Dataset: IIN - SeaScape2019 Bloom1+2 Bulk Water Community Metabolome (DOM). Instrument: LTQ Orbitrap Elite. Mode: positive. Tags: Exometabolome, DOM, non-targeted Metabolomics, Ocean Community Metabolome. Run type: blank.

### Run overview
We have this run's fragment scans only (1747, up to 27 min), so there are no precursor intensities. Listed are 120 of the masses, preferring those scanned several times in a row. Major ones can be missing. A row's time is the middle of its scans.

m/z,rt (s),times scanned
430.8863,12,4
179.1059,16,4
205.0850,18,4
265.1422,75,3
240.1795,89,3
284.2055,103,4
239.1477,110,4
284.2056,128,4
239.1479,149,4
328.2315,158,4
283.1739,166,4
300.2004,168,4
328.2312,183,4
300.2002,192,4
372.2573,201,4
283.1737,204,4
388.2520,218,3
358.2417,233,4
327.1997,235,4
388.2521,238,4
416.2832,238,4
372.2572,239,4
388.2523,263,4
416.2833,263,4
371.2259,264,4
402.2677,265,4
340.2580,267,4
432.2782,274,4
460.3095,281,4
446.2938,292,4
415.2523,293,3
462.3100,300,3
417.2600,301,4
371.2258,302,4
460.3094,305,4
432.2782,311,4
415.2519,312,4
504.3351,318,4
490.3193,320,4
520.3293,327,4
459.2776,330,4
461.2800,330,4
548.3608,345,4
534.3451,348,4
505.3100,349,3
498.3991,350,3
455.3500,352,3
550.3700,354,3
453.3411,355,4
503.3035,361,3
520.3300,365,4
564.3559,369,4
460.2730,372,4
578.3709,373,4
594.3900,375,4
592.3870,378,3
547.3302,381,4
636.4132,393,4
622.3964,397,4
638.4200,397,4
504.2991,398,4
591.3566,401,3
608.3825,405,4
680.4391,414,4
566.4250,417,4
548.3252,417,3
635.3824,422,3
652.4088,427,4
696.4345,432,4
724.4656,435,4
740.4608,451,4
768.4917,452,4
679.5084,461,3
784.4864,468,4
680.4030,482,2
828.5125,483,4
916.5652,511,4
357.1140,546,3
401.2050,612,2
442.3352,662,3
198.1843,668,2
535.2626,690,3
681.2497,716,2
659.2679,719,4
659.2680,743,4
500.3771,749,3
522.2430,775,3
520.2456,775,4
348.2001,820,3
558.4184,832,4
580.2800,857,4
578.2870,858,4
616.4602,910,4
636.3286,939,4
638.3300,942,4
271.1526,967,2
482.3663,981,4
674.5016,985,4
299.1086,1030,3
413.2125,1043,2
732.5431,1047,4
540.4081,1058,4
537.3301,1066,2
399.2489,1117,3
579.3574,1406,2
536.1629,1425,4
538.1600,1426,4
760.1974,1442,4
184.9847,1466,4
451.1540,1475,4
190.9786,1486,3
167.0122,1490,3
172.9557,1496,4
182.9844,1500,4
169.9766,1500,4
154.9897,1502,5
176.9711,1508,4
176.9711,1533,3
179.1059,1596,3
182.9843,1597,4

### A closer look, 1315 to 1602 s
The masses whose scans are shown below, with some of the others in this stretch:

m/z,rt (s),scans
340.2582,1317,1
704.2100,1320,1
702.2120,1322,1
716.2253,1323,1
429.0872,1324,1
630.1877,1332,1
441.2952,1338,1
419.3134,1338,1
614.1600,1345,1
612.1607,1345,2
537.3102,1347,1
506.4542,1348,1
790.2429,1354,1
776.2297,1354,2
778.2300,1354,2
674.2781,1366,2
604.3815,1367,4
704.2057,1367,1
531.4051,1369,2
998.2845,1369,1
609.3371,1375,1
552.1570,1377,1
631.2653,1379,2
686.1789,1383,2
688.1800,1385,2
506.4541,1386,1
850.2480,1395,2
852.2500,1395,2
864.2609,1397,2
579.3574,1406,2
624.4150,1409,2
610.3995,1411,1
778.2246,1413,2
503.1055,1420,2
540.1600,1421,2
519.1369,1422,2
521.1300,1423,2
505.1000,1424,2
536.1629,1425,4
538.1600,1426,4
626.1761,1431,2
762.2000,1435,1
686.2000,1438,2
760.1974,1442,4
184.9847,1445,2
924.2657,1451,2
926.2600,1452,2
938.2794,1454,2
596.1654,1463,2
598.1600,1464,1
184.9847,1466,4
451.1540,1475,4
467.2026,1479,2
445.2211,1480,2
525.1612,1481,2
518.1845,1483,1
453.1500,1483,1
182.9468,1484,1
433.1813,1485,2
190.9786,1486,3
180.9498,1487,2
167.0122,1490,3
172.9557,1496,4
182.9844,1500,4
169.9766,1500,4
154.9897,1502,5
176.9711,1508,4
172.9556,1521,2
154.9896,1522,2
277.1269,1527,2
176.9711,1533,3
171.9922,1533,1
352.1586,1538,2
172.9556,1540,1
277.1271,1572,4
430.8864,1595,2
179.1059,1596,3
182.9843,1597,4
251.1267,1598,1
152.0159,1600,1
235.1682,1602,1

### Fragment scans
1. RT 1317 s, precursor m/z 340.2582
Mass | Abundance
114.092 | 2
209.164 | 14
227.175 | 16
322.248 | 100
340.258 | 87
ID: Likely O=C1CCCCCNC(=O)CCCCCNC(=O)CCCCCN1 (C18H33N3O3, [M+H]+). Confidence 0.75. Likely class: Lactams.
Structure candidates for C18H33N3O3 [M+H]+, most likely first:
O=C1CCCCCNC(=O)CCCCCNC(=O)CCCCCN1 75%
not listed 25%
Annotated peaks:
340.258: C18H34N3O3+ (precursor)
322.248: C18H32N3O2+ (loss of H2O)
227.175: C12H23N2O2+
209.164: C12H21N2O+

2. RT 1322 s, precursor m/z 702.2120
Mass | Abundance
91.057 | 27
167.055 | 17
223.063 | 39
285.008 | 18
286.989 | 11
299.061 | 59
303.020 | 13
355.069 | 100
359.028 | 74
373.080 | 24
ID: Reads as siloxane background ion. Confidence 0.95.

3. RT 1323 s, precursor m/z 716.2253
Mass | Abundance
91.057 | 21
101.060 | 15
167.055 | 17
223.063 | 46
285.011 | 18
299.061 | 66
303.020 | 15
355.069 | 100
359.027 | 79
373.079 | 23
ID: Reads as siloxane background ion. Confidence 0.95.

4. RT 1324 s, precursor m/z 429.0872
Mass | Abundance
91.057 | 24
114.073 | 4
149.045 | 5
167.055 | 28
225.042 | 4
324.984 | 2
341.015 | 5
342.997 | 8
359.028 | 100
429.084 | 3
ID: Reads as siloxane background ion. Confidence 0.95.

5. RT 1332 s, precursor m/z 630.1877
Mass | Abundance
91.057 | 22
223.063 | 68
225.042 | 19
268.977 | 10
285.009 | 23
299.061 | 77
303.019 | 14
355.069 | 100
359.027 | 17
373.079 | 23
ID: Reads as siloxane background ion. Confidence 0.95.

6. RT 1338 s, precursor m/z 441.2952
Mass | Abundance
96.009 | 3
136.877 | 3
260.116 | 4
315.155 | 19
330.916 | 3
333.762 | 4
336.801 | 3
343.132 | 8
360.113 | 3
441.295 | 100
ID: Ion formula C26H42NaO4+; adduct and structure open. This ion alone may not settle the call.

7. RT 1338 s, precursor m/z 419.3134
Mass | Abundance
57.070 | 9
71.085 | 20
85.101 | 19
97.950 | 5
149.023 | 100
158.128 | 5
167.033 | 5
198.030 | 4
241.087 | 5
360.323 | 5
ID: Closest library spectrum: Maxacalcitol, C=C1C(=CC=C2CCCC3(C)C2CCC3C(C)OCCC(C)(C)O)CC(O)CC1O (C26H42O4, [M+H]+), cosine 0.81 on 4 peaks; too weak to name it. Tentative formulas, best first: C26H43O4+ 0.86. The first would be C26H42O4 as [M+H]+. Under C26H43O4+: fragments: 167.033 C8H7O4+, 149.023 C8H5O3+, 85.101 C6H13+, 71.085 C5H11+, 57.070 C4H9+.

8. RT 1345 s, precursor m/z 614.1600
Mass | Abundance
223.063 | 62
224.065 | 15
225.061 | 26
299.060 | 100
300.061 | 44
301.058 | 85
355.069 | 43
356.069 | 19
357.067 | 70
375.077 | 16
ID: Reads as siloxane background ion. Confidence 0.95.

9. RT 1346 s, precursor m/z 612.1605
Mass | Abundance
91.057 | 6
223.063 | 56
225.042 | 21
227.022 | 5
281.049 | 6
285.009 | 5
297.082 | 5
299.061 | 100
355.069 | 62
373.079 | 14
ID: Reads as siloxane background ion. Confidence 0.95.

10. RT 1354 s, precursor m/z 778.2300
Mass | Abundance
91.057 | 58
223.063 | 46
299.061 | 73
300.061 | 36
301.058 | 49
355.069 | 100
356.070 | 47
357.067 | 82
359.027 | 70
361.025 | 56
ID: Reads as siloxane background ion. Confidence 0.95.

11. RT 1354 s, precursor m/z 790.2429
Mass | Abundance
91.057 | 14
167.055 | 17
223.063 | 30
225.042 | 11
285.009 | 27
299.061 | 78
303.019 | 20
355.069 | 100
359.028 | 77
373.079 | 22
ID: Reads as siloxane background ion. Confidence 0.95.

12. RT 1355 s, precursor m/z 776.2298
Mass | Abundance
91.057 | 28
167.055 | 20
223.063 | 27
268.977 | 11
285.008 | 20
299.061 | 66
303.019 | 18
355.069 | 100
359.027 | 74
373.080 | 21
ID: Reads as siloxane background ion. Confidence 0.95.

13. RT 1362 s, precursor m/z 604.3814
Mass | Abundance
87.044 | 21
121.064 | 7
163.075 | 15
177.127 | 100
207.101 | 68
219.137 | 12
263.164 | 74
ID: Likely Cc1cc(CCC(=O)OCCOCCOCCOC(=O)CCc2cc(C)c(O)c(C(C)(C)C)c2)cc(C(C)(C)C)c1O (C34H50O8, [M+NH4]+). Confidence 0.85. Likely class: Benzene and substituted derivatives.
Structure candidates for C34H50O8 [M+NH4]+, most likely first:
Cc1cc(CCC(=O)OCCOCCOCCOC(=O)CCc2cc(C)c(O)c(C(C)(C)C)c2)cc(C(C)(C)C)c1O 85%
not listed 15%
Annotated peaks:
263.164: C16H23O3+ (piece *CCOC(=O)CCc1cc(C)c(O)c(C(C)(C)C)c1)
219.137: C14H19O2+ (piece *C(=O)CCc1cc(C)c(O)c(C(C)(C)C)c1)
207.101: C12H15O3+
177.127: C12H17O+ (piece *Cc1cc(C)c(O)c(C(C)(C)C)c1)
163.075: C10H11O2+
121.064: C8H9O+
87.044: C4H7O2+

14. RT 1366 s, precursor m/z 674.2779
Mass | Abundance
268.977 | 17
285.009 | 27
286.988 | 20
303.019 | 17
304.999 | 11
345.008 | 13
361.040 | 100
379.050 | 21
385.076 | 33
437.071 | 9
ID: Tentative formulas, best first: C29H49NNaO13S+ 0.10.

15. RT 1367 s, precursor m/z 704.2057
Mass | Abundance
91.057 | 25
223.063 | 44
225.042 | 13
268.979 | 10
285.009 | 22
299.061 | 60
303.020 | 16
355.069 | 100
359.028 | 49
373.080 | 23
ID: Reads as siloxane background ion. Confidence 0.95.

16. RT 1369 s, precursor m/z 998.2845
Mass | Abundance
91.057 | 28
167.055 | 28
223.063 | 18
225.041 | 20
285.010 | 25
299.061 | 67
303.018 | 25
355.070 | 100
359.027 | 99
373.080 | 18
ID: Reads as siloxane background ion. Confidence 0.95.

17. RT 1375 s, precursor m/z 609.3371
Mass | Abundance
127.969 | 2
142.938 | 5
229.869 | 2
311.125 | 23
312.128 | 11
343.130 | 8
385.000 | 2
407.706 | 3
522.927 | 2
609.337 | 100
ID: Ion formula C34H50NaO8+; adduct and structure open. This ion alone may not settle the call.

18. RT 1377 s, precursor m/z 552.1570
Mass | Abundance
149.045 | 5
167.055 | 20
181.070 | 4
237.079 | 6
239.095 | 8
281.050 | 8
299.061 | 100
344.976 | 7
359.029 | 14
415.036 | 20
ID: Reads as siloxane background ion. Confidence 0.95.

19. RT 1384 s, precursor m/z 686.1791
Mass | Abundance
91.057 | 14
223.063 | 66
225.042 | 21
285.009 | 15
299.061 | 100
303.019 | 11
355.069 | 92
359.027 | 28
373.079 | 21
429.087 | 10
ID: Reads as siloxane background ion. Confidence 0.95.

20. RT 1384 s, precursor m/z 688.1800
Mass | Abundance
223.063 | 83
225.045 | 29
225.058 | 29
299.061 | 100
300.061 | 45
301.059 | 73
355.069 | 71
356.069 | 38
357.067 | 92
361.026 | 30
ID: Reads as siloxane background ion. Confidence 0.95.

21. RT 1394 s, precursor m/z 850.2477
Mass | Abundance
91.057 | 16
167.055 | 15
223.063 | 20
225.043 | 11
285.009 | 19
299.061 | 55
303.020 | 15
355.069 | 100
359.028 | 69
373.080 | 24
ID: Reads as siloxane background ion. Confidence 0.95.

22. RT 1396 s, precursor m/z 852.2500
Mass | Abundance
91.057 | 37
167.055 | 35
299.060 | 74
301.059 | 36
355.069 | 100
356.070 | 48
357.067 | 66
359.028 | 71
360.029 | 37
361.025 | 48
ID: Reads as siloxane background ion. Confidence 0.95.

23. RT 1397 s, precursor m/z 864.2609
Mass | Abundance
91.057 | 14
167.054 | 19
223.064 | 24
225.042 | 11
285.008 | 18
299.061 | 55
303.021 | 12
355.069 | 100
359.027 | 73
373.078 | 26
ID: Reads as siloxane background ion. Confidence 0.95.

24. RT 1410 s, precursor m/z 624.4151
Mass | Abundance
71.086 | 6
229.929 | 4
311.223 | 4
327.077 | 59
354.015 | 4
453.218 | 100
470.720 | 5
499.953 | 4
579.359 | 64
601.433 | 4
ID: Losses from the precursor: C2H7N to 579.359. By mass alone: 71.086 C5H11+.

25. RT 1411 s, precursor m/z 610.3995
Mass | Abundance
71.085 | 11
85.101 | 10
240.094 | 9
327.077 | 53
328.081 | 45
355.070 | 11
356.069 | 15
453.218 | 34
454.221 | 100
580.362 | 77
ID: By mass alone: 85.101 C6H13+, 71.085 C5H11+.

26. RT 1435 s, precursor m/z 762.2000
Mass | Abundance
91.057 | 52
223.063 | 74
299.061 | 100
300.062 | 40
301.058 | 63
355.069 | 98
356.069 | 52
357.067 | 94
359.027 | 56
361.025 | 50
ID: Reads as siloxane background ion. Confidence 0.95.

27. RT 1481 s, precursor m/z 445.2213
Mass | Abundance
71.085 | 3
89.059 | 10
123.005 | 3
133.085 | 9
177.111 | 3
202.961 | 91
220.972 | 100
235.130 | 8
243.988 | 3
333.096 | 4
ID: Likely Docusate, CCCCC(CC)COC(=O)CC(C(=O)OCC(CC)CCCC)S(=O)(=O)O (C20H38O7S, [M+Na]+). Confidence 0.89. Likely class: Fatty Acyls.
Structure candidates for C20H38O7S [M+Na]+, most likely first:
Docusate, CCCCC(CC)COC(=O)CC(C(=O)OCC(CC)CCCC)S(=O)(=O)O 89%
not listed 11%
Annotated peaks:
235.130: C12H20NaO3+
220.972: C4H6NaO7S+
202.961: C4H4NaO6S+
133.085: C6H13O3+
89.059: C4H9O2+

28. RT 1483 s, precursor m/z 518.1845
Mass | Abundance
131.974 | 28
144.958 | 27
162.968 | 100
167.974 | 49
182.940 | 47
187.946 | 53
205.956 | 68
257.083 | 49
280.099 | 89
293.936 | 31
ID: Likely iron adduct ion: FeC16H38N4O11+. Confidence 0.74.

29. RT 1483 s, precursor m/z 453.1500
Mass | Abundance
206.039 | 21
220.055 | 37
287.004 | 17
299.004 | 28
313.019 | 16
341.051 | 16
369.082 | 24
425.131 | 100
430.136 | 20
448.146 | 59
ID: Likely calcium adduct ion: CaC17H30N2O8Na+. Confidence 0.63.

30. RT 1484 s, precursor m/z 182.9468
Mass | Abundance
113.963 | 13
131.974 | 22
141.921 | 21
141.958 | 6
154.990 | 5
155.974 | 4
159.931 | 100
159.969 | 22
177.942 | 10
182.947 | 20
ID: Reads as inorganic or metal-containing ion. Confidence 0.80.

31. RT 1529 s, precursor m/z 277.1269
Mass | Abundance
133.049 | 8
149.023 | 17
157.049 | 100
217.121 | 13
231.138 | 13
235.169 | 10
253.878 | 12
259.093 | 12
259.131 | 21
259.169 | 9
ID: Likely Triethyl citrate, CCOC(=O)CC(O)(CC(=O)OCC)C(=O)OCC or a close isomer (C12H20O7, [M+H]+). Confidence 0.75.
Structure candidates for C12H20O7 [M+H]+, most likely first:
Triethyl citrate, CCOC(=O)CC(O)(CC(=O)OCC)C(=O)OCC 29%
diethyl 3-hydroxy-3-(2-methoxyacetyl)pentanedioate, CCOC(=O)CC(O)(CC(=O)OCC)C(=O)COC 3%
not listed 68%
Annotated peaks:
157.049: C7H9O4+
149.023: C8H5O3+
133.049: C5H9O4+

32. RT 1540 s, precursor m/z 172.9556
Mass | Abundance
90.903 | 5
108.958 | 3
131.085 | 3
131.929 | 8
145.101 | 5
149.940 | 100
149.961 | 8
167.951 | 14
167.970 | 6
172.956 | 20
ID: Reads as inorganic or metal-containing ion. Confidence 0.80.

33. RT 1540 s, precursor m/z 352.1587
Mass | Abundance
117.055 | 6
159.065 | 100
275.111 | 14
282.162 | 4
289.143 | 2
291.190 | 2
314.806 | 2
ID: Tentative composition C14H26NO9+. A better scan would help confirm this. Confidence 0.72.
Annotated peaks:
275.111: C12H19O7+ (loss of C2H7NO2)
159.065: C7H11O4+
117.055: C5H9O3+

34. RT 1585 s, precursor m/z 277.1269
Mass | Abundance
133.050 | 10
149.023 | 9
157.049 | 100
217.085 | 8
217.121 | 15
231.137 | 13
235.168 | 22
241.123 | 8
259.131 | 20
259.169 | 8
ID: Likely Triethyl citrate, CCOC(=O)CC(O)(CC(=O)OCC)C(=O)OCC or a close isomer (C12H20O7, [M+H]+). Confidence 0.76.
Structure candidates for C12H20O7 [M+H]+, most likely first:
Triethyl citrate, CCOC(=O)CC(O)(CC(=O)OCC)C(=O)OCC 29%
diethyl 3-hydroxy-3-(2-methoxyacetyl)pentanedioate, CCOC(=O)CC(O)(CC(=O)OCC)C(=O)COC 3%
not listed 68%
Annotated peaks:
157.049: C7H9O4+
149.023: C8H5O3+
133.050: C5H9O4+

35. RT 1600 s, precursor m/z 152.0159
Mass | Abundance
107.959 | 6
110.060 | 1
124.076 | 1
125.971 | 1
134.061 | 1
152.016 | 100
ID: No confident match or formula.

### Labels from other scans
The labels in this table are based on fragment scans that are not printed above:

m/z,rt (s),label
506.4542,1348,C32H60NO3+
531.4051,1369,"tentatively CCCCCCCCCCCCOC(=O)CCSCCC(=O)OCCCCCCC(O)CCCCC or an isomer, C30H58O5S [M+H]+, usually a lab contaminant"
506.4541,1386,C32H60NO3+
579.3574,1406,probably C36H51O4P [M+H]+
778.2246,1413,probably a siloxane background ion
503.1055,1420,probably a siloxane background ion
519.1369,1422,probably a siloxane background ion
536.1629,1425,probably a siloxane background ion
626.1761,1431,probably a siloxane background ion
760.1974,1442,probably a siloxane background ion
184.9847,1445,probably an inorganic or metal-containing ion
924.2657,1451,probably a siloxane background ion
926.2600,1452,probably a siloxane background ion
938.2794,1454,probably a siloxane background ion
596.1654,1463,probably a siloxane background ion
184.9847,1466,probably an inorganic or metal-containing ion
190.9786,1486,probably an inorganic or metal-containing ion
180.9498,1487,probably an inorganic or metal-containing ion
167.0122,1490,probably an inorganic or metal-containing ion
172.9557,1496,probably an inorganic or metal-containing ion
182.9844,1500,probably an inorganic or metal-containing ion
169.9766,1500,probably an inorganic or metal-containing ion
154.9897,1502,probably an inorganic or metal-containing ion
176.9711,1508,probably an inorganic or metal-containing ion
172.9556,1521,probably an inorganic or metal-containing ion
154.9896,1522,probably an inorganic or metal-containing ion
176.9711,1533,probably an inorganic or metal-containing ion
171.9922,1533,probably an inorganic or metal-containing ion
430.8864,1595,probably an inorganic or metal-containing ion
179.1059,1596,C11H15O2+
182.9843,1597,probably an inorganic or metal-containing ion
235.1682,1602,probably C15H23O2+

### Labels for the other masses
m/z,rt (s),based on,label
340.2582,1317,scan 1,"likely O=C1CCCCCNC(=O)CCCCCNC(=O)CCCCCN1, C18H33N3O3 [M+H]+, usually a lab contaminant"
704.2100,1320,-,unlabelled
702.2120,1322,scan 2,probably a siloxane background ion
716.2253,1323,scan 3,probably a siloxane background ion
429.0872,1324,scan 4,probably a siloxane background ion
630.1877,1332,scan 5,probably a siloxane background ion
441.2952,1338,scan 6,probably C26H42NaO4+
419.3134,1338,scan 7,unlabelled
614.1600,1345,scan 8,probably a siloxane background ion
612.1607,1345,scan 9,probably a siloxane background ion
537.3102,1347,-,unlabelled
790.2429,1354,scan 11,probably a siloxane background ion
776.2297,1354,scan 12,probably a siloxane background ion
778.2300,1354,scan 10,probably a siloxane background ion
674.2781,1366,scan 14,unlabelled
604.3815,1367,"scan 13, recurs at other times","likely Cc1cc(CCC(=O)OCCOCCOCCOC(=O)CCc2cc(C)c(O)c(C(C)(C)C)c2)cc(C(C)(C)C)c1O, C34H50O8 [M+NH4]+, usually a lab contaminant (perhaps background, or a peak's tail)"
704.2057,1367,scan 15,probably a siloxane background ion
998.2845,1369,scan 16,probably a siloxane background ion
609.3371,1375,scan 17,probably C34H50NaO8+
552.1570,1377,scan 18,probably a siloxane background ion
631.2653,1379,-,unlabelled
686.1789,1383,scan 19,probably a siloxane background ion
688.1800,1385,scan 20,probably a siloxane background ion
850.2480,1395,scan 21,probably a siloxane background ion
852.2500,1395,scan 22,probably a siloxane background ion
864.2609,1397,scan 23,probably a siloxane background ion
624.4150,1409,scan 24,unlabelled
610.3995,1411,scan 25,unlabelled
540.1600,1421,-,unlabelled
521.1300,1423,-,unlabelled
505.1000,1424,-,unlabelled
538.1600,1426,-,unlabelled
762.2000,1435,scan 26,probably a siloxane background ion
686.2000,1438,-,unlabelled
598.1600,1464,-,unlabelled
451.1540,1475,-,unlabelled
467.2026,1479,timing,"probably [M+2Na-H]+ of the molecule that gives 445.2211 (likely Docusate), usually a lab contaminant"
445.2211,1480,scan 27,"likely Docusate, C20H38O7S [M+Na]+, usually a lab contaminant"
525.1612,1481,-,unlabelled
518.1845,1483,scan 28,probably an iron adduct ion
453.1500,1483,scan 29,probably a calcium adduct ion
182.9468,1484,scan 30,probably an inorganic or metal-containing ion
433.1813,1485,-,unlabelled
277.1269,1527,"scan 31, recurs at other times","likely Triethyl citrate or an isomer, C12H20O7 [M+H]+, usually a lab contaminant (perhaps background, or a peak's tail)"
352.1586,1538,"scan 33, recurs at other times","tentatively C14H26NO9+ (perhaps background, or a peak's tail)"
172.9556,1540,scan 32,probably an inorganic or metal-containing ion
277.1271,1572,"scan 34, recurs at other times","likely Triethyl citrate or an isomer, C12H20O7 [M+H]+, usually a lab contaminant (perhaps background, or a peak's tail)"
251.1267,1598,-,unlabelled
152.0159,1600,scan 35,unlabelled

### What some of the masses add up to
- At 1480 s, 2 masses probably come from one molecule, likely Docusate (C20H38O7S), usually a lab contaminant: 445.2211 [M+Na]+ and 467.2026 [M+2Na-H]+.